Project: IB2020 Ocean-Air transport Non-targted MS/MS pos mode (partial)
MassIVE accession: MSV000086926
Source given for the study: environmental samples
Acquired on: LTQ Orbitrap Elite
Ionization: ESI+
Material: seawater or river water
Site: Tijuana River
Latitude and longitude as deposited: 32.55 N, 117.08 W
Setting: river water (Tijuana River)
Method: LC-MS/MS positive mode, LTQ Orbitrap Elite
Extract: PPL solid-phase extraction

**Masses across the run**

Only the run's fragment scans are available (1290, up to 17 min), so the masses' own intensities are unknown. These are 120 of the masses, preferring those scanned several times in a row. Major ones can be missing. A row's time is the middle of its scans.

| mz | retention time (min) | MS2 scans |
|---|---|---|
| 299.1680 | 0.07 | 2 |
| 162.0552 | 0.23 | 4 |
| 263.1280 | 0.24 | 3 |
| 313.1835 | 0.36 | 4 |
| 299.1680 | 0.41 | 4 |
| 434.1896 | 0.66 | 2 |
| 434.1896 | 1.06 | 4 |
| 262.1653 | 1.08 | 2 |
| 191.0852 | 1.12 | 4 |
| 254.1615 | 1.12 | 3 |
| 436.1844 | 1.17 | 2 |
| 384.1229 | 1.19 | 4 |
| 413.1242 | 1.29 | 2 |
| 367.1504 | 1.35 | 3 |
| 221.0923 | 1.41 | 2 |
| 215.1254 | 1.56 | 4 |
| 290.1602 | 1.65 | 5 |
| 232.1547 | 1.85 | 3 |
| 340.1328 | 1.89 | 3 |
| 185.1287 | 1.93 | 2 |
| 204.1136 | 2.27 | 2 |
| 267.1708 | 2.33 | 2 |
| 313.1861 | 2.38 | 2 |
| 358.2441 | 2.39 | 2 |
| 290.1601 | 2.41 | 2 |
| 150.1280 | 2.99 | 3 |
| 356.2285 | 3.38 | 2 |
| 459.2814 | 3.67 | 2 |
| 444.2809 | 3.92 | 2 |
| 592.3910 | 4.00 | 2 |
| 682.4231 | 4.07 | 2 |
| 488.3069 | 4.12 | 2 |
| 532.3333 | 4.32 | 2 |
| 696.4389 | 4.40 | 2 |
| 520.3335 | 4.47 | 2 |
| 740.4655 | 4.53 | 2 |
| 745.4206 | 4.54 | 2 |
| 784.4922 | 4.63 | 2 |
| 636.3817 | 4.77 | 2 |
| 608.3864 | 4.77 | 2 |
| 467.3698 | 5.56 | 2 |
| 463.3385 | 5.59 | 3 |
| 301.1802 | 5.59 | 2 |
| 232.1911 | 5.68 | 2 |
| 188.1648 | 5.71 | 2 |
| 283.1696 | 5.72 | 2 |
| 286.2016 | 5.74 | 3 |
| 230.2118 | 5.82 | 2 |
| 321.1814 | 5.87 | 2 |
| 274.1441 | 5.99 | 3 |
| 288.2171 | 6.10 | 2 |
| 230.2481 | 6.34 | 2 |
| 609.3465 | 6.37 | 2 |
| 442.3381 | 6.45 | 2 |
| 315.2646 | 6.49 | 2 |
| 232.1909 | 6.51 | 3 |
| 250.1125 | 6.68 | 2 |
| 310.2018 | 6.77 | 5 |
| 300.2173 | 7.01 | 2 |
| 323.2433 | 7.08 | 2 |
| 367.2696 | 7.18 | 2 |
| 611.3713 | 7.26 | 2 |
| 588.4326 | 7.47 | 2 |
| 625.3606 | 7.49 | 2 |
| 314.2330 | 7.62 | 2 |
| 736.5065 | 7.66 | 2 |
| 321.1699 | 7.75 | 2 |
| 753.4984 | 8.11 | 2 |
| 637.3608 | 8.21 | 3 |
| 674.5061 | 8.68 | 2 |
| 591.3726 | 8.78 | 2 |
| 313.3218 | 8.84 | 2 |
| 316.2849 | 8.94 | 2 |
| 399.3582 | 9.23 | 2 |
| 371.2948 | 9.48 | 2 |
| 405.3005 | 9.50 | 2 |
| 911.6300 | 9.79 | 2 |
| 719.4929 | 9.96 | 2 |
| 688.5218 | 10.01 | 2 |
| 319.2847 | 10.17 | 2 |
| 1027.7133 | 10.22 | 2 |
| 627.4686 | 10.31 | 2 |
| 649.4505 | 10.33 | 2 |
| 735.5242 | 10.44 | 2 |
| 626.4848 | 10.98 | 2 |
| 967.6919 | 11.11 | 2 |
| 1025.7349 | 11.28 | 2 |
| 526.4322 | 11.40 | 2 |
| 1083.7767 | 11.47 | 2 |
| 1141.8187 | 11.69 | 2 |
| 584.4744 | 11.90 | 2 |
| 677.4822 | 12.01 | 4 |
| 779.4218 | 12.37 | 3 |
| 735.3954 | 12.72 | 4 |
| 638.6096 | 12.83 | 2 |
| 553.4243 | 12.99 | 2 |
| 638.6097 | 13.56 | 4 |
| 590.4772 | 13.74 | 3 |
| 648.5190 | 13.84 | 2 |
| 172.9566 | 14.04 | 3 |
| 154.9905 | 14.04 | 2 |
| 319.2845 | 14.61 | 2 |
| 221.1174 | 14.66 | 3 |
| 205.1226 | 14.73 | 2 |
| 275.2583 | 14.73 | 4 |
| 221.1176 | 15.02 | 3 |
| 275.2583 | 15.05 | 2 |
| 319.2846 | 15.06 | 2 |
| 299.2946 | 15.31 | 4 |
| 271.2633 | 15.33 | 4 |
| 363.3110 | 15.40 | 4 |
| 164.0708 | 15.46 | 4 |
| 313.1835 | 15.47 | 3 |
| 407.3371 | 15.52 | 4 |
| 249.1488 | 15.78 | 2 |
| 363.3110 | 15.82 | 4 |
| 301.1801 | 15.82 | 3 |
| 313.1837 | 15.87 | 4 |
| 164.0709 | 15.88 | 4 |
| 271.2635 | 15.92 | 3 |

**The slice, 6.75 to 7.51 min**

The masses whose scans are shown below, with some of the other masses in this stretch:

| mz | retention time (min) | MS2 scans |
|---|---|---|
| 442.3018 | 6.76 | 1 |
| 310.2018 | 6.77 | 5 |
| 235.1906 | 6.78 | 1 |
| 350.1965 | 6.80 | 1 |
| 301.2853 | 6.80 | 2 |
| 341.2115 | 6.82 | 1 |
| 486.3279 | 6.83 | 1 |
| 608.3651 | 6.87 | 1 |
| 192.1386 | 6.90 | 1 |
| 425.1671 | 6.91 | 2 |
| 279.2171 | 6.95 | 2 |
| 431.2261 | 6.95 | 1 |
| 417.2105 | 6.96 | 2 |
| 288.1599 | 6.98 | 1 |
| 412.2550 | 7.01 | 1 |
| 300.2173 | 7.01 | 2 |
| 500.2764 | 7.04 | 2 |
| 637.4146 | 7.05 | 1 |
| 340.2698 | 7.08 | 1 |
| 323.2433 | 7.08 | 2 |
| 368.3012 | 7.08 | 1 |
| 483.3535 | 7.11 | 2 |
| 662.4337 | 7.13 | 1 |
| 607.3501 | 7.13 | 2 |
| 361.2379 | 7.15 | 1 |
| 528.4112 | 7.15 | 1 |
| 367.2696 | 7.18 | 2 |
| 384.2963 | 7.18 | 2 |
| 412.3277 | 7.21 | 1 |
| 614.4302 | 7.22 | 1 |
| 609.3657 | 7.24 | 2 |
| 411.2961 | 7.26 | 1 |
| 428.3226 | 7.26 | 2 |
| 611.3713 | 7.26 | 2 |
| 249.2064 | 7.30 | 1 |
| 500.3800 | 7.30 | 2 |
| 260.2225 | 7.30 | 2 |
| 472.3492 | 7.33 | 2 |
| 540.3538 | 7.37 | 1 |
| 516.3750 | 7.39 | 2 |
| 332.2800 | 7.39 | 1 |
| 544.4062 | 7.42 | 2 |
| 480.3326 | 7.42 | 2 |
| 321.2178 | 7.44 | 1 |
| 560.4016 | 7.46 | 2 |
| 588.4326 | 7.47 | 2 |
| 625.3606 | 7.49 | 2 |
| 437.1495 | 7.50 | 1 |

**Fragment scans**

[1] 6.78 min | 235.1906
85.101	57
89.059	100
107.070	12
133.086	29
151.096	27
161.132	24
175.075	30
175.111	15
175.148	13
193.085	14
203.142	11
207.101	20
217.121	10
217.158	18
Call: C12H27O4+; most likely C12H26O4 as [M+H]+. No structure assigned. Confidence 0.96. Likely class: Organooxygen compounds.
Chance of each structure for C12H26O4 [M+H]+: 2-[2-(2-hexoxyethoxy)ethoxy]ethanol, CCCCCCOCCOCCOCCO: 0.24; not listed: 0.76
Fragment ions: m/z 85.101 C6H13+; m/z 89.059 C4H9O2+; m/z 107.070 C4H11O3+; m/z 133.086 C6H13O3+; m/z 151.096 C6H15O4+ (C6H12 lost)

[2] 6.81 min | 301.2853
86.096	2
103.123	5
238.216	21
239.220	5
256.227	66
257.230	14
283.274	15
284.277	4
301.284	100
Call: C17H37N2O2+; most likely C17H36N2O2 as [M+H]+. No structure assigned. Confidence 0.88.
Fragment ions: m/z 103.123 C5H15N2+; m/z 238.216 C15H28NO+; m/z 256.227 C15H30NO2+ (C2H7N lost); m/z 283.274 C17H35N2O+ (H2O lost); m/z 301.284 C17H37N2O2+ precursor

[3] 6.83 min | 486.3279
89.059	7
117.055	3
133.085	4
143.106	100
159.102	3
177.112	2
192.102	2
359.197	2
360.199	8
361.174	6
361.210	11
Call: C22H48NO10+; most likely C22H44O10 as [M+NH4]+. No structure assigned. Confidence 0.98. Likely class: Fatty Acyls.
Chance of each structure for C22H44O10 [M+NH4]+: CCCCCC(=O)OCCOCCOCCOCCOCCOCCOCCOCCO: 0.51; not listed: 0.49
Fragment ions: m/z 89.059 C4H9O2+; m/z 133.085 C6H13O3+; m/z 143.106 C8H15O2+

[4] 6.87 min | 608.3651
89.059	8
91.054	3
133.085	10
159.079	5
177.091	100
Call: Tentative composition C27H55NNaO12+. Another ion of the same compound would help confirm this. Confidence 0.52.
Fragment ions: m/z 89.059 C4H9O2+; m/z 133.085 C6H13O3+; m/z 159.079 C11H11O+; m/z 177.091 C11H13O2+

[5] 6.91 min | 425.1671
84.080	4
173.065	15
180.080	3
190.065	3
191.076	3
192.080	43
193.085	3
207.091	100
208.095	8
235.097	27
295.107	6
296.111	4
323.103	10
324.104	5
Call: Tentative formulas, best first: C18H25N4O8+, score 0.24.

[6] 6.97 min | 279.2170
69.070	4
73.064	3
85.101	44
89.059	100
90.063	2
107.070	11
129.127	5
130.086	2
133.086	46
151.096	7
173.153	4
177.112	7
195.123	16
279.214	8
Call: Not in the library, but it fragments like Tetraethyleneglycol monobutyl ether (CCCCOCCOCCOCCOCCO) offset by +28.0313 = +C2H4. (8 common, 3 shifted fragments) Formula C14H30O5, [M+H]+. The formula is firmer than the structure.
Fragment ions: m/z 73.064 C4H9O+; m/z 85.101 C6H13+; m/z 89.059 C4H9O2+; m/z 107.070 C4H11O3+; m/z 129.127 C8H17O+; m/z 133.086 C6H13O3+; m/z 151.096 C6H15O4+; m/z 173.153 C10H21O2+; m/z 177.112 C8H17O4+; m/z 195.123 C8H19O5+ (C6H12 lost); m/z 279.214 C14H31O5+ precursor

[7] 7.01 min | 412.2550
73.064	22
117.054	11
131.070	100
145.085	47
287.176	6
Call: C18H38NO9+; most likely C18H34O9 as [M+NH4]+. No structure assigned. Confidence 0.83.
Fragment ions: m/z 73.064 C4H9O+; m/z 117.054 C5H9O3+; m/z 131.070 C6H11O3+; m/z 145.085 C7H13O3+

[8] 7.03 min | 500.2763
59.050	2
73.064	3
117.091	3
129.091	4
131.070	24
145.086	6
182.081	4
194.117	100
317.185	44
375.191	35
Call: Tentative composition C27H38N3O6+. Confidence 0.51.
Fragment ions: m/z 131.070 C6H11O3+; m/z 145.086 C7H13O3+; m/z 182.081 C9H12NO3+; m/z 194.117 C11H16NO2+; m/z 317.185 C18H25N2O3+; m/z 375.191 C20H27N2O5+

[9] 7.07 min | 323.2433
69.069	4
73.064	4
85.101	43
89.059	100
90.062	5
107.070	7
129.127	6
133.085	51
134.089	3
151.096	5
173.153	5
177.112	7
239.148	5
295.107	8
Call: C16H35O6+; most likely C16H34O6 as [M+H]+. No structure assigned. Confidence 0.99. Likely class: Organooxygen compounds.
Chance of each structure for C16H34O6 [M+H]+: 2-[2-[2-[2-(2-hexoxyethoxy)ethoxy]ethoxy]ethoxy]ethanol, CCCCCCOCCOCCOCCOCCOCCO: 0.49; CC(C)CCCOCCOCCOCCOCCOCCO: 0.13; CCC(C)CCOCCOCCOCCOCCOCCO: 0.10; not listed: 0.28
Fragment ions: m/z 85.101 C6H13+; m/z 89.059 C4H9O2+; m/z 107.070 C4H11O3+; m/z 129.127 C8H17O+; m/z 133.085 C6H13O3+; m/z 151.096 C6H15O4+; m/z 173.153 C10H21O2+; m/z 177.112 C8H17O4+; m/z 239.148 C10H23O6+ (C6H12 lost)

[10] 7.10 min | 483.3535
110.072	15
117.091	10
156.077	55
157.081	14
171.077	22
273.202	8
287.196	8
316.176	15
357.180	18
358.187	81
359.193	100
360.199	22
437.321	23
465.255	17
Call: Tentative composition C24H51O9+. This scan alone may not settle the call.

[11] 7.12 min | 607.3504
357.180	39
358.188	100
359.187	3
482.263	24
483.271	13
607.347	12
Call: Tentative composition C34H47N4O6+. Confidence 0.69.
Chance of each structure for C34H46N4O6 [M+H]+: CCC1=C(C)C(Cc2[nH]c(C=C3N=C(CC4NC(=O)C(C)C4CC)C(C)=C3CCC(=O)O)c(CCC(=O)OC)c2C)NC1=O (in silico): 0.14; CCC1=C(C)C(Cc2[nH]c(C=C3N=C(CC4NC(=O)C(C)C4CC)C(C)=C3CCC(=O)OC)c(CCC(=O)O)c2C)NC1=O (in silico): 0.03; not listed: 0.83
Fragment ions: m/z 357.180 C20H25N2O4+; m/z 358.188 C20H26N2O4+•; m/z 482.263 C27H36N3O5+; m/z 483.271 C29H39O6+; m/z 607.347 C34H47N4O6+ precursor

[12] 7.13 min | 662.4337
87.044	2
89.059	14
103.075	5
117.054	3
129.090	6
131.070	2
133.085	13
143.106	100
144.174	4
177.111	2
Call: [M+NH4]+ of C30H60O14, probably CCCCCC(=O)OCCOCCOCCOCCOCCOCCOCCOCCOCCOCCOCCOCCO. Confidence 0.73. Likely class: Fatty Acyls.
Chance of each structure for C30H60O14 [M+NH4]+: CCCCCC(=O)OCCOCCOCCOCCOCCOCCOCCOCCOCCOCCOCCOCCO: 0.73; not listed: 0.27
Fragment ions: m/z 89.059 C4H9O2+ (*CCOCCO); m/z 103.075 C5H11O2+; m/z 129.090 C7H13O2+ (*COC(=O)CCCCC); m/z 133.085 C6H13O3+ (*CCOCCOCCO); m/z 143.106 C8H15O2+ (*CCOC(=O)CCCCC)

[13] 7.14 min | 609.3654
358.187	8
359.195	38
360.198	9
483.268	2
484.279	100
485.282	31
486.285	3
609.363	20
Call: Tentative composition C34H49N4O6+. Confidence 0.66. Likely class: Tetrapyrroles and derivatives.
Fragment ions: m/z 359.195 C20H27N2O4+; m/z 484.279 C27H38N3O5+; m/z 609.363 C34H49N4O6+ precursor

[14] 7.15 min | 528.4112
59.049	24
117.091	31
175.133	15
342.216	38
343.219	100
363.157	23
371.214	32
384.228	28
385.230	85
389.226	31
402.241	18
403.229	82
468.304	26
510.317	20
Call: The ion is C26H58NO9+. This scan alone may not settle the call.

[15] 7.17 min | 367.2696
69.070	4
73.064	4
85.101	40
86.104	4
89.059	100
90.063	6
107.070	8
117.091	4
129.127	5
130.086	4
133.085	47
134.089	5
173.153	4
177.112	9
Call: C18H39O7+; most likely C18H38O7 as [M+H]+. No structure assigned. Confidence 0.99. Likely class: Organooxygen compounds.
Chance of each structure for C18H38O7 [M+H]+: CCC(C)CCOCCOCCOCCOCCOCCOCCO: 0.09; CCCCCCOCCOCCOCCOCCOCCOCCO: 0.08; not listed: 0.83
Fragment ions: m/z 85.101 C6H13+; m/z 89.059 C4H9O2+; m/z 107.070 C4H11O3+; m/z 129.127 C8H17O+; m/z 133.085 C6H13O3+; m/z 173.153 C10H21O2+; m/z 177.112 C8H17O4+

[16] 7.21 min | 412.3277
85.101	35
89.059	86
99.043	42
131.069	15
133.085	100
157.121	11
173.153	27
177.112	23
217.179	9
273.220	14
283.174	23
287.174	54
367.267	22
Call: Mass differences fit C2H7N to 367.267. By mass alone: 133.085 C6H13O3+, 99.043 C5H7O2+, 89.059 C4H9O2+, 85.101 C6H13+. Often a marker: 133.085 (polyethylene glycol unit), 89.059 (polyethylene glycol unit); isomers are possible.

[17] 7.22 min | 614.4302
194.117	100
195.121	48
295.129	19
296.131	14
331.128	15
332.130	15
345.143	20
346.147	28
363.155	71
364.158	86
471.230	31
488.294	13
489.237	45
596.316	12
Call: Unknown.

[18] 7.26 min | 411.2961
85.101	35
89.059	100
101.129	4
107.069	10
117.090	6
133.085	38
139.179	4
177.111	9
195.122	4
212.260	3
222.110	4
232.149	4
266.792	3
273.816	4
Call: C20H43O8+; most likely C20H42O8 as [M+H]+. No structure assigned. Confidence 0.97. Likely class: Organooxygen compounds.
Chance of each structure for C20H42O8 [M+H]+: CCCCCCOCCOCCOCCOCCOCCOCCOCCO: 0.39; CCC(C)CCOCCOCCOCCOCCOCCOCCOCCO: 0.06; not listed: 0.55
Fragment ions: m/z 85.101 C6H13+; m/z 89.059 C4H9O2+; m/z 107.069 C4H11O3+; m/z 117.090 C6H13O2+; m/z 133.085 C6H13O3+; m/z 177.111 C8H17O4+

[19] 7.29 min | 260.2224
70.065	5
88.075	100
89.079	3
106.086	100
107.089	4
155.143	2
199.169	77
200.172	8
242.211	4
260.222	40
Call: [M+H]+ of C14H29NO3, probably N,N-bis(2-hydroxyethyl)decanamide, CCCCCCCCCC(=O)N(CCO)CCO. Confidence 0.77. Likely class: Fatty Acyls.
Chance of each structure for C14H29NO3 [M+H]+: N,N-bis(2-hydroxyethyl)decanamide, CCCCCCCCCC(=O)N(CCO)CCO: 0.77; not listed: 0.23
Fragment ions: m/z 70.065 C4H8N+; m/z 88.075 C4H10NO+; m/z 106.086 C4H12NO2+ (*N(CCO)CCO); m/z 199.169 C12H23O2+ (C2H7NO lost); m/z 242.211 C14H28NO2+ (H2O lost); m/z 260.222 C14H30NO3+ precursor

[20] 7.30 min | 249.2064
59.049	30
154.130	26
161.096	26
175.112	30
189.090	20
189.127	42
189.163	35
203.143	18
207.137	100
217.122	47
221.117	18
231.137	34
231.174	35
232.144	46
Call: Tentative composition C13H29O4+. This spectrum alone may not be enough to confirm it.

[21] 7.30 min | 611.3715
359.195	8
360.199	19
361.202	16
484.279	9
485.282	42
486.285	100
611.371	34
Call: Tentative composition C35H56KO6+. Another ion of the same compound would help confirm this. Some main peaks are unassigned, so the spectrum may be mixed.

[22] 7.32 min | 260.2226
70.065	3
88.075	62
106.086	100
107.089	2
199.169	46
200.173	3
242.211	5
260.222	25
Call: [M+H]+ of C14H29NO3, probably N,N-bis(2-hydroxyethyl)decanamide, CCCCCCCCCC(=O)N(CCO)CCO. Confidence 0.77. Likely class: Fatty Acyls.
Chance of each structure for C14H29NO3 [M+H]+: N,N-bis(2-hydroxyethyl)decanamide, CCCCCCCCCC(=O)N(CCO)CCO: 0.77; not listed: 0.23
Fragment ions: m/z 88.075 C4H10NO+; m/z 106.086 C4H12NO2+ (*N(CCO)CCO); m/z 199.169 C12H23O2+ (C2H7NO lost); m/z 242.211 C14H28NO2+ (H2O lost); m/z 260.222 C14H30NO3+ precursor

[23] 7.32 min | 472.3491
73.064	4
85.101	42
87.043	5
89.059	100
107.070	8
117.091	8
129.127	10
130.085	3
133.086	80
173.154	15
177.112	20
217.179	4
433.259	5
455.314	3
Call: Tentatively CCCCCCOCCOCCOCCOCCOCCOCCOCCOCCO (C22H46O9, [M+NH4]+). Confidence 0.59. Likely class: Organooxygen compounds.
Chance of each structure for C22H46O9 [M+NH4]+: CCCCCCOCCOCCOCCOCCOCCOCCOCCOCCO: 0.59; CCC(C)CCOCCOCCOCCOCCOCCOCCOCCOCCO: 0.08; not listed: 0.33
Fragment ions: m/z 73.064 C4H9O+; m/z 85.101 C6H13+; m/z 87.043 C4H7O2+; m/z 89.059 C4H9O2+; m/z 107.070 C4H11O3+; m/z 117.091 C6H13O2+; m/z 129.127 C8H17O+; m/z 133.086 C6H13O3+; m/z 173.154 C10H21O2+; m/z 177.112 C8H17O4+; m/z 217.179 C12H25O3+

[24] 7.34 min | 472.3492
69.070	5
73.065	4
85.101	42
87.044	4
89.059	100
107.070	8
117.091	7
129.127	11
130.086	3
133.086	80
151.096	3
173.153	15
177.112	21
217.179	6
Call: Tentatively CCCCCCOCCOCCOCCOCCOCCOCCOCCOCCO (C22H46O9, [M+NH4]+). Confidence 0.59. Likely class: Organooxygen compounds.
Chance of each structure for C22H46O9 [M+NH4]+: CCCCCCOCCOCCOCCOCCOCCOCCOCCOCCO: 0.59; CCC(C)CCOCCOCCOCCOCCOCCOCCOCCOCCO: 0.08; not listed: 0.33
Fragment ions: m/z 69.070 C5H9+; m/z 73.065 C4H9O+; m/z 85.101 C6H13+; m/z 89.059 C4H9O2+; m/z 107.070 C4H11O3+; m/z 117.091 C6H13O2+; m/z 129.127 C8H17O+; m/z 133.086 C6H13O3+; m/z 173.153 C10H21O2+; m/z 177.112 C8H17O4+; m/z 217.179 C12H25O3+

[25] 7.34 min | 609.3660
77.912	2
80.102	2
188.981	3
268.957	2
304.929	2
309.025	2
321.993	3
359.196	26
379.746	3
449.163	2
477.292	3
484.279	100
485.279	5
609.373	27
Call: Tentative composition C34H49N4O6+. This scan alone may not settle the call. Confidence 0.71.
Chance of each structure for C34H48N4O6 [M+H]+: CCC1C(=O)NC(C(C)C2=NC(=Cc3[nH]c(CC4NC(=O)C(C)C4CC)c(C)c3CCC(=O)O)C(CCC(=O)O)=C2C)C1C: 0.10; not listed: 0.90
Fragment ions: m/z 359.196 C20H27N2O4+; m/z 484.279 C27H38N3O5+; m/z 485.279 C31H37N2O3+

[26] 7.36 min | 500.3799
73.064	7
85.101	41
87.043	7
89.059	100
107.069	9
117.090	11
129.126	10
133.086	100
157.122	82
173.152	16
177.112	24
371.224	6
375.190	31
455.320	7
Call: C24H54NO9+; most likely C24H50O9 as [M+NH4]+. No structure assigned. Confidence 0.96. Likely class: Organooxygen compounds.
Chance of each structure for C24H50O9 [M+NH4]+: CCCCCCOCCOCCOCCOCCOCCOCCOCCOCCOCC: 0.35; CCCCCCCCOCCOCCOCCOCCOCCOCCOCCOCCO: 0.03; not listed: 0.62
Fragment ions: m/z 73.064 C4H9O+; m/z 85.101 C6H13+; m/z 87.043 C4H7O2+; m/z 89.059 C4H9O2+; m/z 107.069 C4H11O3+; m/z 117.090 C6H13O2+; m/z 129.126 C8H17O+; m/z 133.086 C6H13O3+; m/z 157.122 C9H17O2+; m/z 173.152 C10H21O2+; m/z 177.112 C8H17O4+; m/z 455.320 C22H47O9+ (C2H7N lost)

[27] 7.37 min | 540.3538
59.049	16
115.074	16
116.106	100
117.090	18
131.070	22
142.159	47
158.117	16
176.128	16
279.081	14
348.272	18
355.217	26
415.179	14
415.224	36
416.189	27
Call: C29H50NO8+; most likely C29H49NO8 as [M+H]+. No structure assigned. Confidence 0.79.
Chance of each structure for C29H49NO8 [M+H]+: Erythralosamine, CCC1OC(=O)C(C)C(O)C(C)C(OC2OC(C)CC(N(C)C)C2O)C2(C)CC(C)C3(OC1(C)C=C3C)O2: 0.38; not listed: 0.62
Fragment ions: m/z 59.049 C3H7O+; m/z 115.074 C6H11O2+; m/z 116.106 C6H14NO+; m/z 117.090 C6H13O2+; m/z 131.070 C6H11O3+; m/z 142.159 C9H20N+; m/z 158.117 C8H16NO2+; m/z 176.128 C8H18NO3+; m/z 348.272 C18H38NO5+

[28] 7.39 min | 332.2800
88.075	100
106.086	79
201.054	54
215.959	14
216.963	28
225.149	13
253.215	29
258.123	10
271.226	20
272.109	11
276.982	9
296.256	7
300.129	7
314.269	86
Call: C18H38NO4+; most likely C18H37NO4 as [M+H]+. No structure assigned. Confidence 0.87.
Fragment ions: m/z 88.075 C4H10NO+; m/z 106.086 C4H12NO2+; m/z 253.215 C16H29O2+; m/z 271.226 C16H31O3+ (C2H7NO lost); m/z 296.256 C18H34NO2+ (2 H2O lost); m/z 314.269 C18H36NO3+ (H2O lost)

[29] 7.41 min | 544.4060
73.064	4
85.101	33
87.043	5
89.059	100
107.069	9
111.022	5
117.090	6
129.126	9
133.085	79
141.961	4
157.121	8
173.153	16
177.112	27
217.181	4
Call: Tentatively CCCCCCCCOCCOCCOCCOCCOCCOCCOCCOCCOCCO (C26H54O10, [M+NH4]+). Confidence 0.60. Likely class: Organooxygen compounds.
Chance of each structure for C26H54O10 [M+NH4]+: CCCCCCCCOCCOCCOCCOCCOCCOCCOCCOCCOCCO: 0.60; CCCCC(CC)COCCOCCOCCOCCOCCOCCOCCOCCOCCO: 0.04; not listed: 0.36
Fragment ions: m/z 73.064 C4H9O+; m/z 85.101 C6H13+; m/z 87.043 C4H7O2+; m/z 89.059 C4H9O2+; m/z 107.069 C4H11O3+; m/z 117.090 C6H13O2+; m/z 129.126 C8H17O+; m/z 133.085 C6H13O3+; m/z 157.121 C9H17O2+; m/z 173.153 C10H21O2+; m/z 177.112 C8H17O4+

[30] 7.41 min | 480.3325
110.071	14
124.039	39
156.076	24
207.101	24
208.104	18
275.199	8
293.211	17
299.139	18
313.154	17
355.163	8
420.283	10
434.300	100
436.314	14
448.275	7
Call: C27H46NO6+; most likely C27H45NO6 as [M+H]+. No structure assigned. Confidence 0.84. Likely class: Steroids and steroid derivatives. This scan alone may not settle the call.
Chance of each structure for C27H45NO6 [M+H]+: CC(CCC(=O)NCCC(=O)O)C1CCC2C3C(O)CC4CC(O)CCC4(C)C3CC(O)C12C: 0.19; Cholylsarcosine, CC(CCC(=O)N(C)CC(=O)O)C1CCC2C3C(O)CC4CC(O)CCC4(C)C3CC(O)C12C: 0.09; Ala-CA, CC(NC(=O)CCC(C)C1CCC2C3C(O)CC4CC(O)CCC4(C)C3CC(O)C12C)C(=O)O: 0.06; not listed: 0.66
Fragment ions: m/z 124.039 C6H6NO2+; m/z 207.101 C12H15O3+; m/z 275.199 C18H27O2+; m/z 293.211 C18H29O3+; m/z 434.300 C26H42O5+•

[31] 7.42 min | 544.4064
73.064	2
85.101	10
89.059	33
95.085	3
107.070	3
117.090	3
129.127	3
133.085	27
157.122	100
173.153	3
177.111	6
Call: Tentatively CCCCCCCCOCCOCCOCCOCCOCCOCCOCCOCCOCCO (C26H54O10, [M+NH4]+). Confidence 0.60. Likely class: Organooxygen compounds. This scan alone may not settle the call.
Chance of each structure for C26H54O10 [M+NH4]+: CCCCCCCCOCCOCCOCCOCCOCCOCCOCCOCCOCCO: 0.60; CCCCC(CC)COCCOCCOCCOCCOCCOCCOCCOCCOCCO: 0.04; not listed: 0.36
Fragment ions: m/z 85.101 C6H13+; m/z 89.059 C4H9O2+; m/z 133.085 C6H13O3+; m/z 157.122 C9H17O2+; m/z 177.111 C8H17O4+

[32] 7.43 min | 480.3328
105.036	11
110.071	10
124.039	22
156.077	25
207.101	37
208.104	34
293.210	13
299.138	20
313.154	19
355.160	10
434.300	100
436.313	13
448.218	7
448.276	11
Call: C27H46NO6+; most likely C27H45NO6 as [M+H]+. No structure assigned. Confidence 0.84. Likely class: Steroids and steroid derivatives. This scan alone may not settle the call.
Chance of each structure for C27H45NO6 [M+H]+: CC(CCC(=O)NCCC(=O)O)C1CCC2C3C(O)CC4CC(O)CCC4(C)C3CC(O)C12C: 0.19; Cholylsarcosine, CC(CCC(=O)N(C)CC(=O)O)C1CCC2C3C(O)CC4CC(O)CCC4(C)C3CC(O)C12C: 0.09; Ala-CA, CC(NC(=O)CCC(C)C1CCC2C3C(O)CC4CC(O)CCC4(C)C3CC(O)C12C)C(=O)O: 0.06; not listed: 0.66
Fragment ions: m/z 124.039 C6H6NO2+; m/z 207.101 C12H15O3+; m/z 293.210 C18H29O3+; m/z 434.300 C26H42O5+•

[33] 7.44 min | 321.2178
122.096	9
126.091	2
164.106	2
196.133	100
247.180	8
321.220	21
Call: C18H29N2O3+; most likely C18H28N2O3 as [M+H]+. No structure assigned. Confidence 0.85.
Fragment ions: m/z 122.096 C8H12N+; m/z 196.133 C11H18NO2+; m/z 247.180 C15H23N2O+ (C3H6O2 lost)

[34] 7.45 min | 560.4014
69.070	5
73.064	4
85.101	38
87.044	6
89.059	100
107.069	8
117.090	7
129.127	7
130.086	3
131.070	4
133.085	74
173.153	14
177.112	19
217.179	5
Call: Tentatively CCCCCCOCCOCCOCCOCCOCCOCCOCCOCCOCCOCCO (C26H54O11, [M+NH4]+). Confidence 0.52. Likely class: Organooxygen compounds.
Chance of each structure for C26H54O11 [M+NH4]+: CCCCCCOCCOCCOCCOCCOCCOCCOCCOCCOCCOCCO: 0.52; CCC(C)CCOCCOCCOCCOCCOCCOCCOCCOCCOCCOCCO (in silico): 0.03; not listed: 0.45
Fragment ions: m/z 69.070 C5H9+; m/z 73.064 C4H9O+; m/z 85.101 C6H13+; m/z 87.044 C4H7O2+; m/z 89.059 C4H9O2+; m/z 107.069 C4H11O3+; m/z 117.090 C6H13O2+; m/z 129.127 C8H17O+; m/z 133.085 C6H13O3+; m/z 173.153 C10H21O2+; m/z 177.112 C8H17O4+; m/z 217.179 C12H25O3+

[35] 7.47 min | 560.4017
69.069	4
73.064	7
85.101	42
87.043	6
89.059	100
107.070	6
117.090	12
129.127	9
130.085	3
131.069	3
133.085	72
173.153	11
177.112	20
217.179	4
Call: Tentatively CCCCCCOCCOCCOCCOCCOCCOCCOCCOCCOCCOCCO (C26H54O11, [M+NH4]+). Confidence 0.52. Likely class: Organooxygen compounds.
Chance of each structure for C26H54O11 [M+NH4]+: CCCCCCOCCOCCOCCOCCOCCOCCOCCOCCOCCOCCO: 0.52; CCC(C)CCOCCOCCOCCOCCOCCOCCOCCOCCOCCOCCO (in silico): 0.03; not listed: 0.45
Fragment ions: m/z 73.064 C4H9O+; m/z 85.101 C6H13+; m/z 87.043 C4H7O2+; m/z 89.059 C4H9O2+; m/z 107.070 C4H11O3+; m/z 117.090 C6H13O2+; m/z 129.127 C8H17O+; m/z 133.085 C6H13O3+; m/z 173.153 C10H21O2+; m/z 177.112 C8H17O4+; m/z 217.179 C12H25O3+

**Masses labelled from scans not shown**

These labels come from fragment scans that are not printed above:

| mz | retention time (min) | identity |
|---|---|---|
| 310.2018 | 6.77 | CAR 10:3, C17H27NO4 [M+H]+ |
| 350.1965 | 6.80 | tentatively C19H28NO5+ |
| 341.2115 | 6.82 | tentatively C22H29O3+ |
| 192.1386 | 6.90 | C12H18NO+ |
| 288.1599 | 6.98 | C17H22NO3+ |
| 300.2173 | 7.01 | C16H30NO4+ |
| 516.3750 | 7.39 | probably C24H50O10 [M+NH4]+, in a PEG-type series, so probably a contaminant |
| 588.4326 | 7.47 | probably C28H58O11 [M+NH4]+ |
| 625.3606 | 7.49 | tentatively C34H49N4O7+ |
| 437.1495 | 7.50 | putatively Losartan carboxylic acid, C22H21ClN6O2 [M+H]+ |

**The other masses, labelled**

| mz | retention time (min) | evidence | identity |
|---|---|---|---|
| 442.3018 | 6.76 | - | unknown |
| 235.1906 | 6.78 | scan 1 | probably C12H26O4 [M+H]+, in a PEG-type series, so probably a contaminant |
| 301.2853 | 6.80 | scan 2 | probably C17H36N2O2 [M+H]+ |
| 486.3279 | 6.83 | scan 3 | probably C22H44O10 [M+NH4]+ |
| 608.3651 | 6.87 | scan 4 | tentatively C27H55NNaO12+ |
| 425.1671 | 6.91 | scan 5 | unknown |
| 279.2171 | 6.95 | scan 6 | probably C14H30O5 [M+H]+, in a PEG-type series, so probably a contaminant |
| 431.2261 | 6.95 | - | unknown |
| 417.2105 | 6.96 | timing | probably [M+Na]+ of the molecule that gives 412.2550 (C18H34O9) |
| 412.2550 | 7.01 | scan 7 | probably C18H34O9 [M+NH4]+ |
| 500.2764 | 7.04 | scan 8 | tentatively C27H38N3O6+ |
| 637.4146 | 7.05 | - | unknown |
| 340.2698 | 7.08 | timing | probably [M+NH4]+ of the molecule that gives 323.2433 (C16H34O6), in a PEG-type series, so probably a contaminant |
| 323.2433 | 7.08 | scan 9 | probably C16H34O6 [M+H]+, in a PEG-type series, so probably a contaminant |
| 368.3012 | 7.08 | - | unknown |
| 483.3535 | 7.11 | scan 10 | tentatively C24H51O9+ |
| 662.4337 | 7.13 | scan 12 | likely CCCCCC(=O)OCCOCCOCCOCCOCCOCCOCCOCCOCCOCCOCCOCCO, C30H60O14 [M+NH4]+, usually a lab contaminant |
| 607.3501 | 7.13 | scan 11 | tentatively C34H47N4O6+ |
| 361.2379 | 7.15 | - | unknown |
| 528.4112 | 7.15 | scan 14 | probably C26H58NO9+ |
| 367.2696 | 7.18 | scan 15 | probably C18H38O7 [M+H]+, in a PEG-type series, so probably a contaminant |
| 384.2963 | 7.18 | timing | probably [M+NH4]+ of the molecule that gives 367.2696 (C18H38O7), in a PEG-type series, so probably a contaminant |
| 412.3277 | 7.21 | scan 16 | unknown |
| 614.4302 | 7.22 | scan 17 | unknown |
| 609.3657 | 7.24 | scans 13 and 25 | tentatively C34H49N4O6+ |
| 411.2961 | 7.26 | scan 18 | probably C20H42O8 [M+H]+, in a PEG-type series, so probably a contaminant |
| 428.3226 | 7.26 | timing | probably [M+NH4]+ of the molecule that gives 411.2961 (C20H42O8), in a PEG-type series, so probably a contaminant |
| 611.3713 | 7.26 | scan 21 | tentatively C35H56KO6+ (the spectrum may be mixed) |
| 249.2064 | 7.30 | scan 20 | tentatively C13H29O4+ |
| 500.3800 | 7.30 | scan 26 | probably C24H50O9 [M+NH4]+ |
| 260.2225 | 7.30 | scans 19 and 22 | likely N,N-bis(2-hydroxyethyl)decanamide, C14H29NO3 [M+H]+, usually a lab contaminant |
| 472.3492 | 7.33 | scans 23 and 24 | tentatively CCCCCCOCCOCCOCCOCCOCCOCCOCCOCCO, C22H46O9 [M+NH4]+, usually a lab contaminant |
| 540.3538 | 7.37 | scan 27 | probably C29H49NO8 [M+H]+ |
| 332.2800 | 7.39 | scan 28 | probably C18H37NO4 [M+H]+ |
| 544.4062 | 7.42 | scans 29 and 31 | tentatively CCCCCCCCOCCOCCOCCOCCOCCOCCOCCOCCOCCO, C26H54O10 [M+NH4]+, usually a lab contaminant |
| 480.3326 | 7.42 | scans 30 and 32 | probably C27H45NO6 [M+H]+ |
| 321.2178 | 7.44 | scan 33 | probably C18H28N2O3 [M+H]+ |
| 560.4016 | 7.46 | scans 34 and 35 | tentatively CCCCCCOCCOCCOCCOCCOCCOCCOCCOCCOCCOCCO, C26H54O11 [M+NH4]+, usually a lab contaminant |

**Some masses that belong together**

- At 7.01 min, 2 masses probably come from one molecule, C18H34O9: 412.2550 [M+NH4]+ and 417.2105 [M+Na]+.
- At 7.08 min, 2 masses probably come from one molecule, C16H34O6, in a PEG-type series, so probably a contaminant: 323.2433 [M+H]+ and 340.2698 [M+NH4]+.
- At 7.18 min, 2 masses probably come from one molecule, C18H38O7, in a PEG-type series, so probably a contaminant: 367.2696 [M+H]+ and 384.2963 [M+NH4]+.
- At 7.26 min, 2 masses probably come from one molecule, C20H42O8, in a PEG-type series, so probably a contaminant: 411.2961 [M+H]+ and 428.3226 [M+NH4]+.